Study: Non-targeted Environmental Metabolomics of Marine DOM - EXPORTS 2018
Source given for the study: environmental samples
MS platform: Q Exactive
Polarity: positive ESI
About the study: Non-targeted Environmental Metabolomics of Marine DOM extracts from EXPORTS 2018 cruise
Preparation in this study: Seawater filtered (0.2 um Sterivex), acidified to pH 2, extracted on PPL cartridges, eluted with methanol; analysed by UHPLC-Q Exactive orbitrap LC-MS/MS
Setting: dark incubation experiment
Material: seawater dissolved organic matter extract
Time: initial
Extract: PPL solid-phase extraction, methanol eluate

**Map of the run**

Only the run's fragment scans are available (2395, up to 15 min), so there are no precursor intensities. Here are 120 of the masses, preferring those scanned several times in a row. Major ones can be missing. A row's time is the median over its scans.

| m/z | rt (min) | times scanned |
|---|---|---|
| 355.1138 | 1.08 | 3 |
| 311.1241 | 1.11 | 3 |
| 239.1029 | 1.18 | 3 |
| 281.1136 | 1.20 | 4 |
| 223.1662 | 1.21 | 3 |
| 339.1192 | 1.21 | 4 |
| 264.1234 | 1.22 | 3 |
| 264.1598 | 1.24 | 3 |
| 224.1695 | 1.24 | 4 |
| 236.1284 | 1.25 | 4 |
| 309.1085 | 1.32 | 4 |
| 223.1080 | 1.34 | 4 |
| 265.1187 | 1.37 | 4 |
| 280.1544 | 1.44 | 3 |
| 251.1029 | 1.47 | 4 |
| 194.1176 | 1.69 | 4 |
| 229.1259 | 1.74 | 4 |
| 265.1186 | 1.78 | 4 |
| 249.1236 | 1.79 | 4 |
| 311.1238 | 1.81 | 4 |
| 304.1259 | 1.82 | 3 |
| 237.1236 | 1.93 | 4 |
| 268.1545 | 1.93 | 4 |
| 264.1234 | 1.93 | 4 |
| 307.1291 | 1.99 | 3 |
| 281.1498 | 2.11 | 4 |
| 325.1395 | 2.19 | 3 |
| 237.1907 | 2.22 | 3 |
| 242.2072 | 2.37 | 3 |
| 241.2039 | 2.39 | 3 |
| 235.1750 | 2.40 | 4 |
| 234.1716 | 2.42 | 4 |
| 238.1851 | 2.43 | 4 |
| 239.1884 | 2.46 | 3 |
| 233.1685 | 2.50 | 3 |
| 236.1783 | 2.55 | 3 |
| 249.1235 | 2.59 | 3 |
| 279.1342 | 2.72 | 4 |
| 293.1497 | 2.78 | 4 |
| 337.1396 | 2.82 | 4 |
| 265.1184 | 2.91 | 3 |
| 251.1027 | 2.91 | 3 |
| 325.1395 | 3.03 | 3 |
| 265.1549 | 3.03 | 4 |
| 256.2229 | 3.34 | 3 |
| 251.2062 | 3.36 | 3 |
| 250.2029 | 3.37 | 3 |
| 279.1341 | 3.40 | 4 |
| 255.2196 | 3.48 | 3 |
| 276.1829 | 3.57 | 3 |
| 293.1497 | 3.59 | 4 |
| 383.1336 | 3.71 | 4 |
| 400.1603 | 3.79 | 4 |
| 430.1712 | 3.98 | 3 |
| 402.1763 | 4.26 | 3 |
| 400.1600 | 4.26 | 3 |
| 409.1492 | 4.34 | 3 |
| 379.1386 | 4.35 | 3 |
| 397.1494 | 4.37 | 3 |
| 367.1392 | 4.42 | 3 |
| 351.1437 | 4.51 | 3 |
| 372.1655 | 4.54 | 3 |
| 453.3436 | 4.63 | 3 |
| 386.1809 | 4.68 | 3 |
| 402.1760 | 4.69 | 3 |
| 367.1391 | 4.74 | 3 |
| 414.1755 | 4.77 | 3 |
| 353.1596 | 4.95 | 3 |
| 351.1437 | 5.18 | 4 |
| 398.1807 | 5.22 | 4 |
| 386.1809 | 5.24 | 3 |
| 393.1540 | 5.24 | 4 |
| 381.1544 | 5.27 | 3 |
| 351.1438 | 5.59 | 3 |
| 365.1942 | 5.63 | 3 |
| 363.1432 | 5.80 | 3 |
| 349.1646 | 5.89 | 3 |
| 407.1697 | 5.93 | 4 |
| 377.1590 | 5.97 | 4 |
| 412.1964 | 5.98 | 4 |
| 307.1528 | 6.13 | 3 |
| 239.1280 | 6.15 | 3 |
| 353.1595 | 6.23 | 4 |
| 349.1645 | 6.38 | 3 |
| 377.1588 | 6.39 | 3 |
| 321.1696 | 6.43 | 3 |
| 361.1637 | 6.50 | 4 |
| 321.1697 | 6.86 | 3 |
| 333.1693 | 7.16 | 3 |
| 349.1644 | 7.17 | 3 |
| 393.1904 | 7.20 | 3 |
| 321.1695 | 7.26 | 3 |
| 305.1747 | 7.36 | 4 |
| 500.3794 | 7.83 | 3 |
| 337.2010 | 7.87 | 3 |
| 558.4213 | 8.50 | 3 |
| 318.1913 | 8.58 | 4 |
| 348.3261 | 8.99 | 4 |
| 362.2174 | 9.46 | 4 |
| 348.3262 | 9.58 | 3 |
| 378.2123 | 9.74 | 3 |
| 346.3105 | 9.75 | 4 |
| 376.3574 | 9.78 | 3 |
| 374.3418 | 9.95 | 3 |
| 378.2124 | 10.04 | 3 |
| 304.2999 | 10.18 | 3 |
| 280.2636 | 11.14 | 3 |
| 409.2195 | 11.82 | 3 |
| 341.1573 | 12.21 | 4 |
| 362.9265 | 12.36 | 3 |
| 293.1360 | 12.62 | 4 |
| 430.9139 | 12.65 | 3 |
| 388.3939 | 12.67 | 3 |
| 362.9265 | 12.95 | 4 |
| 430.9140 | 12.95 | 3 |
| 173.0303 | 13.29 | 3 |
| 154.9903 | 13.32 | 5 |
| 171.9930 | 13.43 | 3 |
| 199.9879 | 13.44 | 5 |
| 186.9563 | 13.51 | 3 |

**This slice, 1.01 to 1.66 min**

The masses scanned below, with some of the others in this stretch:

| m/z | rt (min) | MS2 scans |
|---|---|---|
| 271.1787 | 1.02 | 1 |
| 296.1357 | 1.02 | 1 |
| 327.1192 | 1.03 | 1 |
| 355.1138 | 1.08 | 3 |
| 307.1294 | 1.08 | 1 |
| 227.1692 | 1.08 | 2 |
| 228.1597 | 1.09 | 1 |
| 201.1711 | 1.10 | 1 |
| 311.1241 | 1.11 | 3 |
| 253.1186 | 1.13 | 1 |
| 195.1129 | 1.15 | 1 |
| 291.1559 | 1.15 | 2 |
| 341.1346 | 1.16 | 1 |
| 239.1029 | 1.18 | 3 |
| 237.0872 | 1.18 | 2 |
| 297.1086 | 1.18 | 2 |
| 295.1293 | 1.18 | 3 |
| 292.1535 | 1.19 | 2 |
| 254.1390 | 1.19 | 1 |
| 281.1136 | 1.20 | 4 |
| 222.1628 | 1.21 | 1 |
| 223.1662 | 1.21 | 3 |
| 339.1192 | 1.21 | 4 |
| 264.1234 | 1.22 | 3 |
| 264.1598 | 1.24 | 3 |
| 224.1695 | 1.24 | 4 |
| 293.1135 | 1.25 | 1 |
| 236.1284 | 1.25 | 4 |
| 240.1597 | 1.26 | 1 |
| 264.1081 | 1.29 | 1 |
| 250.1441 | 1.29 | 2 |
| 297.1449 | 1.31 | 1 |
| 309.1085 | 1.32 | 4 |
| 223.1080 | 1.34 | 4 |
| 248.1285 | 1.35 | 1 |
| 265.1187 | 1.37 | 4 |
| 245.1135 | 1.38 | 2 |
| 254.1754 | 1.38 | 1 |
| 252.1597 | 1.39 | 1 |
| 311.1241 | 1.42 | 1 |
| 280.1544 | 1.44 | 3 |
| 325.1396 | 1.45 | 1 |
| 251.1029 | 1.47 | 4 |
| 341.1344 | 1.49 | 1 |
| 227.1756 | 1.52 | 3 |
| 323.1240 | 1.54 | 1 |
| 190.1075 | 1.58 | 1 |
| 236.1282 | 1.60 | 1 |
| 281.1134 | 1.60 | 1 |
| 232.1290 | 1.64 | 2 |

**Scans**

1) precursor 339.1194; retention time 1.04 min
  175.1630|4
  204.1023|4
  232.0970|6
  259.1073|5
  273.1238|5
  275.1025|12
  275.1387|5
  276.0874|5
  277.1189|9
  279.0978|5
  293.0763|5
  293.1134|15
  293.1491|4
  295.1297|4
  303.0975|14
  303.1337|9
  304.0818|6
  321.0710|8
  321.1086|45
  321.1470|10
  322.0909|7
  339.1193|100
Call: Ion C15H19N2O7+, likely [M+H]+ of C15H18N2O7; structure open. Confidence 0.85.
Peak formulas, by exact mass:
- 204.1023 = C12H14NO2+
- 232.0970 = C13H14NO3+
- 259.1073 = C14H15N2O3+
- 275.1025 = C14H15N2O4+
- 276.0874 = C14H14NO5+
- 277.1189 = C14H17N2O4+
- 279.0978 = C13H15N2O5+
- 293.0763 = C13H13N2O6+
- 293.1134 = C14H17N2O5+
- 295.1297 = C14H19N2O5+
- 303.0975 = C15H15N2O5+
- 304.0818 = C15H14NO6+
- 321.1086 = C15H17N2O6+
- 339.1193 = precursor

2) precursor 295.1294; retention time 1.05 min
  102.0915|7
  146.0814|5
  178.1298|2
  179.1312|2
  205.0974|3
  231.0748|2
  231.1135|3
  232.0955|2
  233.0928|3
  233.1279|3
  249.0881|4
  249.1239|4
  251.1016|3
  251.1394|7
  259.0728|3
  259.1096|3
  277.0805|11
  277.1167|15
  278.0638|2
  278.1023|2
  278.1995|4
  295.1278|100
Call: The ion is C14H19N2O5+.

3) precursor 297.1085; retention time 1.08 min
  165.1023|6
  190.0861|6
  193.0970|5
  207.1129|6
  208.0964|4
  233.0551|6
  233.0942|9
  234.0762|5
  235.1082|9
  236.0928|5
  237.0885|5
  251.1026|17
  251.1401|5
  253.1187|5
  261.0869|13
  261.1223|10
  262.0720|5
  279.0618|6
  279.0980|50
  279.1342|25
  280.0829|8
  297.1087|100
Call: The ion is C13H17N2O6+. Confidence 1.00.
Peak formulas, by exact mass:
- 165.1023 = C9H13N2O+
- 190.0861 = C11H12NO2+
- 193.0970 = C10H13N2O2+
- 207.1129 = C11H15N2O2+
- 208.0964 = C11H14NO3+
- 233.0551 = C11H9N2O4+
- 234.0762 = C12H12NO4+
- 235.1082 = C12H15N2O3+
- 236.0928 = C12H14NO4+
- 251.1026 = C12H15N2O4+
- 253.1187 = C12H17N2O4+
- 261.0869 = C13H13N2O4+
- 262.0720 = C13H12NO5+
- 279.0980 = C13H15N2O5+
- 297.1087 = precursor

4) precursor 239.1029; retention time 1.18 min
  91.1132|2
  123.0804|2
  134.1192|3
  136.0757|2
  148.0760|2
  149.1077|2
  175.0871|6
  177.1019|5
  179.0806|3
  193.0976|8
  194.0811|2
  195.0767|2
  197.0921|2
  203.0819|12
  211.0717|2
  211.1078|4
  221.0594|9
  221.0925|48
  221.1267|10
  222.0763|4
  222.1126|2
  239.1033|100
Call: The ion is C11H15N2O4+. Confidence 1.00.
Peak formulas, by exact mass:
- 136.0757 = C8H10NO+
- 148.0760 = C9H10NO+
- 149.1077 = C9H13N2+
- 175.0871 = C10H11N2O+
- 177.1019 = C10H13N2O+
- 179.0806 = C9H11N2O2+
- 193.0976 = C10H13N2O2+
- 194.0811 = C10H12NO3+
- 195.0767 = C9H11N2O3+
- 197.0921 = C9H13N2O3+
- 203.0819 = C11H11N2O2+
- 211.0717 = C9H11N2O4+
- 211.1078 = C10H15N2O3+
- 221.0925 = C11H13N2O3+
- 222.0763 = C11H12NO4+
- 239.1033 = precursor

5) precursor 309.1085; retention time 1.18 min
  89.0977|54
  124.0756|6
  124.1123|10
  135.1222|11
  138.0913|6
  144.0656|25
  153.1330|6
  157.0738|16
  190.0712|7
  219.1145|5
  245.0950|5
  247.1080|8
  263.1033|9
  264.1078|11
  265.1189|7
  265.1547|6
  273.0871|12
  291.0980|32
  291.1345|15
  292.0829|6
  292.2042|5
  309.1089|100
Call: Ion C14H17N2O6+, likely [M+H]+ of C14H16N2O6; structure open. Confidence 0.82.
Peak formulas, by exact mass:
- 124.0756 = C7H10NO+
- 124.1123 = C8H14N+
- 138.0913 = C8H12NO+
- 144.0656 = C6H10NO3+
- 190.0712 = C7H12NO5+
- 247.1080 = C13H15N2O3+
- 263.1033 = C13H15N2O4+
- 265.1189 = C13H17N2O4+
- 273.0871 = C14H13N2O4+
- 291.0980 = C14H15N2O5+
- 309.1089 = precursor
Possible structures for C14H16N2O6 [M+H]+ (probability):
- Indicaxanthin, O=C([O-])C1=CC(=CC=[N+]2CCCC2C(=O)O)CC(C(=O)O)N1, p=0.11
- something else, p=0.89

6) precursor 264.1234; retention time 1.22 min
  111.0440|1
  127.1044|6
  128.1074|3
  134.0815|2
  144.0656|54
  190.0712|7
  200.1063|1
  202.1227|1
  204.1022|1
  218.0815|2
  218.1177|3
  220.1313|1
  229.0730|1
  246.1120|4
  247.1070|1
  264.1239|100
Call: Ion C14H18NO4+, likely [M+H]+ of C14H17NO4; structure open. Confidence 0.75.
Peak formulas, by exact mass:
- 128.1074 = C7H14NO+
- 144.0656 = C6H10NO3+
- 218.1177 = C13H16NO2+
- 246.1120 = C14H16NO3+
- 264.1239 = precursor
Possible structures for C14H17NO4 [M+H]+ (probability):
- 2-morpholin-4-yl-4-oxo-4-phenylbutanoic acid, O=C(CC(C(=O)O)N1CCOCC1)c1ccccc1, p=0.31
- something else, p=0.69

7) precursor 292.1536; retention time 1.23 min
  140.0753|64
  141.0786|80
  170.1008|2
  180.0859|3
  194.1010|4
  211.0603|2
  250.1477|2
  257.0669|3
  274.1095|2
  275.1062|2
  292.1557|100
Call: Ion C16H22NO4+, likely [M+H]+ of C16H21NO4; structure open. A better scan would help confirm this. Confidence 0.73.

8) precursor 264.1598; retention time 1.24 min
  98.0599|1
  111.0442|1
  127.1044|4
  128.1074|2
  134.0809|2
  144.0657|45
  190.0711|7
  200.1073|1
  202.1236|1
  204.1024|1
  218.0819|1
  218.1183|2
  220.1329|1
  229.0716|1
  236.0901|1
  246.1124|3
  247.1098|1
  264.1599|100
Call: The ion is C15H22NO3+. Confidence 0.94.
Peak formulas, by exact mass:
- 128.1074 = C7H14NO+
- 144.0657 = C6H10NO3+
- 264.1599 = precursor

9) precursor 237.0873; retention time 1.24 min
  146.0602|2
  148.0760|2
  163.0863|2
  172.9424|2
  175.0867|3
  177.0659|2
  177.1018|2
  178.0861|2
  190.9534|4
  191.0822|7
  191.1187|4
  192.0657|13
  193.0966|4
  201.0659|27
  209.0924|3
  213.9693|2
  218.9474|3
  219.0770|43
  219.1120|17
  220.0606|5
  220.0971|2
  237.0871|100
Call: Ion C11H13N2O4+, likely [M+H]+ of C11H12N2O4; structure open. Confidence 0.79.
Peak formulas, by exact mass:
- 146.0602 = C9H8NO+
- 148.0760 = C9H10NO+
- 163.0863 = C9H11N2O+
- 175.0867 = C10H11N2O+
- 177.0659 = C9H9N2O2+
- 178.0861 = C10H12NO2+
- 191.0822 = C10H11N2O2+
- 192.0657 = C10H10NO3+
- 193.0966 = C10H13N2O2+
- 201.0659 = C11H9N2O2+
- 209.0924 = C10H13N2O3+
- 219.0770 = C11H11N2O3+
- 220.0606 = C11H10NO4+
- 237.0871 = precursor

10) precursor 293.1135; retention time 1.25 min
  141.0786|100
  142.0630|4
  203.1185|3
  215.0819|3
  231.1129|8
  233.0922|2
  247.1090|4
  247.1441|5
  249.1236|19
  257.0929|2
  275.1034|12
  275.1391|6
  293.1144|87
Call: The ion is C14H17N2O5+. Confidence 0.98.
Peak formulas, by exact mass:
- 231.1129 = C13H15N2O2+
- 249.1236 = C13H17N2O3+
- 275.1034 = C14H15N2O4+
- 293.1144 = precursor

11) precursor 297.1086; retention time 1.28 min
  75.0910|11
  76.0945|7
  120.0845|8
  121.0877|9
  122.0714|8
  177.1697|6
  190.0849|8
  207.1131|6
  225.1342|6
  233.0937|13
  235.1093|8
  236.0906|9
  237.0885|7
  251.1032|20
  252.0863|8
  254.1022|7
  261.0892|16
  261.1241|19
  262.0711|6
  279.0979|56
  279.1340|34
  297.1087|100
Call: Tentative composition C13H17N2O6+. The call may need more than this one scan.

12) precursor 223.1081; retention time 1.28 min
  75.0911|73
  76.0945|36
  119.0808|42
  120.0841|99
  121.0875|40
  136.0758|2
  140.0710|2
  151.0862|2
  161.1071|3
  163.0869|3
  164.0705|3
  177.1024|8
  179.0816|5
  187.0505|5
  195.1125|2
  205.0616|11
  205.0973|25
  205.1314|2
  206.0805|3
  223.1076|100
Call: Tentative composition C11H15N2O3+.

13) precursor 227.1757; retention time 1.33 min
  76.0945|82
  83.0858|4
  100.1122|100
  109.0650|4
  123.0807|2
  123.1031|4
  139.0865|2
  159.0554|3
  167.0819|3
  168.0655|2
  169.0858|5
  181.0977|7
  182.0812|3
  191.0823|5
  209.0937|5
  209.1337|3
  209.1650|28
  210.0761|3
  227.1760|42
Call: Ion C12H23N2O2+, likely [M+H]+ of C12H22N2O2; structure open. Confidence 0.77.
Peak formulas, by exact mass:
- 100.1122 = C6H14N+
- 109.0650 = C7H9O+
- 209.1650 = C12H21N2O+
- 227.1760 = precursor

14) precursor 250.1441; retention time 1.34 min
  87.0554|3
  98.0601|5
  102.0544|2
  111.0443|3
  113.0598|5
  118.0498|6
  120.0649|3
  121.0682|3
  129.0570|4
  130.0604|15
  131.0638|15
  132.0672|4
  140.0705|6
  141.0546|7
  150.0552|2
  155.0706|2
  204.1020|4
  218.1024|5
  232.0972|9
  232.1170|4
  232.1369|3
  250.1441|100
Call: Tentative composition C14H20NO3+. Confidence 0.70.
Peak formulas, by exact mass:
- 98.0601 = C5H8NO+
- 102.0544 = C4H8NO2+
- 111.0443 = C6H7O2+
- 113.0598 = C6H9O2+
- 118.0498 = C4H8NO3+
- 120.0649 = C4H10NO3+
- 129.0570 = C9H7N+•
- 140.0705 = C7H10NO2+
- 141.0546 = C7H9O3+
- 150.0552 = C8H8NO2+
- 155.0706 = C8H11O3+
- 204.1020 = C12H14NO2+
- 250.1441 = precursor

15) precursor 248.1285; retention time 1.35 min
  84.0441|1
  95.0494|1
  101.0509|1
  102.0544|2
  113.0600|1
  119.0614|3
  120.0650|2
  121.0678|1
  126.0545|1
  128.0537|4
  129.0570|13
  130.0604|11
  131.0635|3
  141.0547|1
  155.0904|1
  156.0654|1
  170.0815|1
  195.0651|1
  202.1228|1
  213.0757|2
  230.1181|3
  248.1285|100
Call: Ion C14H18NO3+, likely [M+H]+ of C14H17NO3; structure open.

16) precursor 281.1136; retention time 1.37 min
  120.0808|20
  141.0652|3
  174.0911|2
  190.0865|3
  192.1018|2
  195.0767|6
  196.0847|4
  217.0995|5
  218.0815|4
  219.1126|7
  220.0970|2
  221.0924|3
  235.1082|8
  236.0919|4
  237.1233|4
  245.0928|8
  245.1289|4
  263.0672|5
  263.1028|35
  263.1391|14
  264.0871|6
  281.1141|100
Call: Ion C13H17N2O5+, likely [M+H]+ of C13H16N2O5; structure open. Confidence 0.86.
Peak formulas, by exact mass:
- 120.0808 = C8H10N+
- 141.0652 = C6H9N2O2+
- 174.0911 = C11H12NO+
- 190.0865 = C11H12NO2+
- 192.1018 = C11H14NO2+
- 195.0767 = C9H11N2O3+
- 196.0847 = C9H12N2O3+•
- 218.0815 = C12H12NO3+
- 219.1126 = C12H15N2O2+
- 220.0970 = C12H14NO3+
- 221.0924 = C11H13N2O3+
- 235.1082 = C12H15N2O3+
- 236.0919 = C12H14NO4+
- 237.1233 = C12H17N2O3+
- 245.0928 = C13H13N2O3+
- 263.1028 = C13H15N2O4+
- 264.0871 = C13H14NO5+
- 281.1141 = precursor

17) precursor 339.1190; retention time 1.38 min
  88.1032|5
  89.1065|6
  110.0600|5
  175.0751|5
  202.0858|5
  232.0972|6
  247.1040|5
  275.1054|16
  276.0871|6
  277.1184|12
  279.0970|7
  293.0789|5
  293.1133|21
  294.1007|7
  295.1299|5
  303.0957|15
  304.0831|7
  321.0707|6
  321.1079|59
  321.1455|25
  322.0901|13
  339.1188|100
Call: Ion C15H19N2O7+, likely [M+H]+ of C15H18N2O7; structure open. Confidence 0.86.
Peak formulas, by exact mass:
- 89.1065 = C4H13N2+
- 110.0600 = C6H8NO+
- 175.0751 = C11H11O2+
- 202.0858 = C12H12NO2+
- 232.0972 = C13H14NO3+
- 276.0871 = C14H14NO5+
- 277.1184 = C14H17N2O4+
- 279.0970 = C13H15N2O5+
- 293.1133 = C14H17N2O5+
- 295.1299 = C14H19N2O5+
- 321.1079 = C15H17N2O6+
- 339.1188 = precursor

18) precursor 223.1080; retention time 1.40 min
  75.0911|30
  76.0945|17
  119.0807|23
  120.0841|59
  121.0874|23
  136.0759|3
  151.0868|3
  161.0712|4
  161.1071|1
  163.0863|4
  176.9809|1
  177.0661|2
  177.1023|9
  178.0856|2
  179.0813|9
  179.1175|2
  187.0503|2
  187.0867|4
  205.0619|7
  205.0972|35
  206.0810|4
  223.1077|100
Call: Ion C11H15N2O3+, likely [M+H]+ of C11H14N2O3; structure open. Confidence 0.85.
Peak formulas, by exact mass:
- 75.0911 = C3H11N2+
- 119.0807 = C4H11N2O2+
- 136.0759 = C8H10NO+
- 151.0868 = C8H11N2O+
- 161.0712 = C9H9N2O+
- 163.0863 = C9H11N2O+
- 177.1023 = C10H13N2O+
- 179.0813 = C9H11N2O2+
- 179.1175 = C10H15N2O+
- 187.0867 = C11H11N2O+
- 205.0972 = C11H13N2O2+
- 206.0810 = C11H12NO3+
- 223.1077 = precursor

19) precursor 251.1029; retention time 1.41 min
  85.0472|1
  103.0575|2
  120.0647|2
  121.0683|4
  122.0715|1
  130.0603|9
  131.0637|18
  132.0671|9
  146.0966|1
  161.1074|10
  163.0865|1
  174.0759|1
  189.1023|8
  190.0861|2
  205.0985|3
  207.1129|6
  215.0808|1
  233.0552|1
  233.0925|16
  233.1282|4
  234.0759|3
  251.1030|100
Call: The ion is C12H15N2O4+. A better scan would help confirm this.

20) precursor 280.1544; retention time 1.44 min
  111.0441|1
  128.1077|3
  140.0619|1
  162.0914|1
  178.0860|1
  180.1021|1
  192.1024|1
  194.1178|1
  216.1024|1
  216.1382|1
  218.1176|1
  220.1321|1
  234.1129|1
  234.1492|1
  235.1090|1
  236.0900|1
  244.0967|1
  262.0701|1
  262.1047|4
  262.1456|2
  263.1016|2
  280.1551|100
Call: The ion is C15H22NO4+. Confidence 0.95.
Peak formulas, by exact mass:
- 111.0441 = C6H7O2+
- 128.1077 = C7H14NO+
- 140.0619 = C11H8+•
- 162.0914 = C10H12NO+
- 178.0860 = C10H12NO2+
- 180.1021 = C10H14NO2+
- 192.1024 = C11H14NO2+
- 194.1178 = C11H16NO2+
- 216.1024 = C13H14NO2+
- 216.1382 = C14H18NO+
- 218.1176 = C13H16NO2+
- 234.1129 = C13H16NO3+
- 234.1492 = C14H20NO2+
- 280.1551 = precursor

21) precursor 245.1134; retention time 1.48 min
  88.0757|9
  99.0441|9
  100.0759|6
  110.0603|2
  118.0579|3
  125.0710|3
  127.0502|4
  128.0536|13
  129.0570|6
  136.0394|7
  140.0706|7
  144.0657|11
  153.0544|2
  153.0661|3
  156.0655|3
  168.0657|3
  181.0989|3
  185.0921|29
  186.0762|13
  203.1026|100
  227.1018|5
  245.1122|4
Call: The ion is C10H17N2O5+. Confidence 1.00.
Peak formulas, by exact mass:
- 88.0757 = C4H10NO+
- 99.0441 = C5H7O2+
- 100.0759 = C5H10NO+
- 127.0502 = C5H7N2O2+
- 136.0394 = C7H6NO2+
- 140.0706 = C7H10NO2+
- 144.0657 = C6H10NO3+
- 185.0921 = C8H13N2O3+
- 186.0762 = C8H12NO4+
- 203.1026 = C8H15N2O4+
- 227.1018 = C10H15N2O4+
- 245.1122 = precursor

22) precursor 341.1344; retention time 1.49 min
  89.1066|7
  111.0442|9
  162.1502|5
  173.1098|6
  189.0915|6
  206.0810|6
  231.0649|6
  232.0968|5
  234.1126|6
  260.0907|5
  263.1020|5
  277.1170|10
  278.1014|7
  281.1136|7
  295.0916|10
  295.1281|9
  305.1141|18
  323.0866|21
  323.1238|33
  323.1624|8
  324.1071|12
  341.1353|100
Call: The ion is C15H21N2O7+. Confidence 0.99.
Peak formulas, by exact mass:
- 89.1066 = C4H13N2+
- 111.0442 = C6H7O2+
- 189.0915 = C12H13O2+
- 206.0810 = C11H12NO3+
- 231.0649 = C13H11O4+
- 232.0968 = C13H14NO3+
- 234.1126 = C13H16NO3+
- 263.1020 = C13H15N2O4+
- 281.1136 = C13H17N2O5+
- 295.1281 = C14H19N2O5+
- 305.1141 = C15H17N2O5+
- 323.1238 = C15H19N2O6+
- 324.1071 = C15H18NO7+
- 341.1353 = precursor

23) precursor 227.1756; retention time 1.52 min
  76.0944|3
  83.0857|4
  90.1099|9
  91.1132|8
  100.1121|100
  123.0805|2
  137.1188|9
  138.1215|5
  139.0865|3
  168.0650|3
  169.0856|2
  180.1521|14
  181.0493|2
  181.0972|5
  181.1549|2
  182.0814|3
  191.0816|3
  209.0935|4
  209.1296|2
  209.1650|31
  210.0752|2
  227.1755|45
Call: Ion C12H23N2O2+, likely [M+H]+ of C12H22N2O2; structure open. Confidence 0.79.
Peak formulas, by exact mass:
- 83.0857 = C6H11+
- 100.1121 = C6H14N+
- 209.1650 = C12H21N2O+
- 227.1755 = precursor

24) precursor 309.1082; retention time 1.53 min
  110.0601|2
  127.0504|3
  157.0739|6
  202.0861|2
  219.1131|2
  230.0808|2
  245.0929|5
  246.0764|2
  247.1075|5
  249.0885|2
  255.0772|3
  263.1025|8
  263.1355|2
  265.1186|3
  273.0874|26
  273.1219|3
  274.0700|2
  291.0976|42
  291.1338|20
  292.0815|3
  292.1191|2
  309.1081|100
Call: The ion is C14H17N2O6+. Confidence 1.00.
Peak formulas, by exact mass:
- 110.0601 = C6H8NO+
- 127.0504 = C5H7N2O2+
- 202.0861 = C12H12NO2+
- 219.1131 = C12H15N2O2+
- 230.0808 = C13H12NO3+
- 245.0929 = C13H13N2O3+
- 246.0764 = C13H12NO4+
- 247.1075 = C13H15N2O3+
- 255.0772 = C14H11N2O3+
- 263.1025 = C13H15N2O4+
- 265.1186 = C13H17N2O4+
- 273.0874 = C14H13N2O4+
- 291.0976 = C14H15N2O5+
- 292.0815 = C14H14NO6+
- 309.1081 = precursor

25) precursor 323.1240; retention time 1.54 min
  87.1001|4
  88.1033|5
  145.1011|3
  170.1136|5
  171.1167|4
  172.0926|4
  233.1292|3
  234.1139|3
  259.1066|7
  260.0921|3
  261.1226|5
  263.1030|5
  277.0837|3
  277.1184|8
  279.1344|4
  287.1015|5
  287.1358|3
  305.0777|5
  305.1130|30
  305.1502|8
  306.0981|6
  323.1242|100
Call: The ion is C15H19N2O6+. Confidence 1.00.
Peak formulas, by exact mass:
- 145.1011 = C11H13+
- 171.1167 = C13H15+
- 233.1292 = C13H17N2O2+
- 260.0921 = C14H14NO4+
- 261.1226 = C14H17N2O3+
- 263.1030 = C13H15N2O4+
- 277.1184 = C14H17N2O4+
- 279.1344 = C14H19N2O4+
- 305.1130 = C15H17N2O5+
- 306.0981 = C15H16NO6+
- 323.1242 = precursor

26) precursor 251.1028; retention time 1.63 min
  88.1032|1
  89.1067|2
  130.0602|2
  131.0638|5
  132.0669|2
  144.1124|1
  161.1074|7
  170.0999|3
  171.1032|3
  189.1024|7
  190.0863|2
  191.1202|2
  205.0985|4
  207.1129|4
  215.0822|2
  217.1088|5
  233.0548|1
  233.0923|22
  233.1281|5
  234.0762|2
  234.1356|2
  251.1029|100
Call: The ion is C12H15N2O4+. A better scan would help confirm this. Confidence 0.97.
Peak formulas, by exact mass:
- 161.1074 = C10H13N2+
- 189.1024 = C11H13N2O+
- 190.0863 = C11H12NO2+
- 207.1129 = C11H15N2O2+
- 215.0822 = C12H11N2O2+
- 233.0923 = C12H13N2O3+
- 234.0762 = C12H12NO4+
- 251.1029 = precursor

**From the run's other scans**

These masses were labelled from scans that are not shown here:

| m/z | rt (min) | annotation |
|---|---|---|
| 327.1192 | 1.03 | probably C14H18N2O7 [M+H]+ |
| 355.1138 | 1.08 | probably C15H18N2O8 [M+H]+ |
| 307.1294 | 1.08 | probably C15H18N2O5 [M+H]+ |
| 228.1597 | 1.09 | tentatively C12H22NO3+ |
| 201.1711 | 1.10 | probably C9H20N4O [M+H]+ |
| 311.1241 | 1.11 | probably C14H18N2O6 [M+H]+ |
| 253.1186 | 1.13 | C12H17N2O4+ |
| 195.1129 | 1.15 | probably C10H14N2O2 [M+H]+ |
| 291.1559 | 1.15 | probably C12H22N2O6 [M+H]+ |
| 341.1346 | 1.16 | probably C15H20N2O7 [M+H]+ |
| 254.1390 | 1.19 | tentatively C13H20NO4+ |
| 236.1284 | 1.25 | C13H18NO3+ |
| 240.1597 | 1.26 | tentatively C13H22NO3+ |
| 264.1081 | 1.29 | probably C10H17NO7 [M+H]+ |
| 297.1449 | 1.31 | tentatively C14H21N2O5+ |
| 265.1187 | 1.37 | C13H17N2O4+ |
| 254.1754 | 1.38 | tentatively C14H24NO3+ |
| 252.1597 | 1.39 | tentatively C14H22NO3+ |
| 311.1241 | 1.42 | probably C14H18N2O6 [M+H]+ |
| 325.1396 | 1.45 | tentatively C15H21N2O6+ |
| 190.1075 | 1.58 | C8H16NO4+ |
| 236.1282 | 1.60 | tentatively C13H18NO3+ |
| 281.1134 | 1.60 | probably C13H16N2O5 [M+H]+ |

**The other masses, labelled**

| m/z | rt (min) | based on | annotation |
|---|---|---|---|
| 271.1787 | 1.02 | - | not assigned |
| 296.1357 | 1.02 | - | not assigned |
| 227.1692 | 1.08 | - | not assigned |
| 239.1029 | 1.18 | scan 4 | C11H15N2O4+ |
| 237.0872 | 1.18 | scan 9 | probably C11H12N2O4 [M+H]+ |
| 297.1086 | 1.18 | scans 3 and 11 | C13H17N2O6+ |
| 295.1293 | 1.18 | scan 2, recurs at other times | probably C14H19N2O5+ (perhaps background, or a peak's tail) |
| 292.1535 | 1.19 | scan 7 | probably C16H21NO4 [M+H]+ |
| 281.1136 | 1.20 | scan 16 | probably C13H16N2O5 [M+H]+ |
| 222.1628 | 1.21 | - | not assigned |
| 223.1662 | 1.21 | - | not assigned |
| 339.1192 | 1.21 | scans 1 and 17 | probably C15H18N2O7 [M+H]+ |
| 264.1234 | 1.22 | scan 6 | probably C14H17NO4 [M+H]+ |
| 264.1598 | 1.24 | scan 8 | C15H22NO3+ |
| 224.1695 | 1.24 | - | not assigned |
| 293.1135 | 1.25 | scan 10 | C14H17N2O5+ |
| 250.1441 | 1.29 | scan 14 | tentatively C14H20NO3+ |
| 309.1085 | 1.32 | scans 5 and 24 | probably C14H16N2O6 [M+H]+ |
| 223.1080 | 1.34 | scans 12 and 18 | probably C11H14N2O3 [M+H]+ |
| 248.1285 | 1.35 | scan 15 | probably C14H17NO3 [M+H]+ |
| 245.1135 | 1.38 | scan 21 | C10H17N2O5+ |
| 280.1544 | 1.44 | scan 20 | C15H22NO4+ |
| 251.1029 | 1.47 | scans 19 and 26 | probably C12H15N2O4+ |
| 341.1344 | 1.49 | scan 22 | C15H21N2O7+ |
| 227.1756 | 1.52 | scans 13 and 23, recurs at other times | probably C12H22N2O2 [M+H]+ (perhaps background, or a peak's tail) |
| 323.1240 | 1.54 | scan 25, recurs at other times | C15H19N2O6+ (perhaps background, or a peak's tail) |
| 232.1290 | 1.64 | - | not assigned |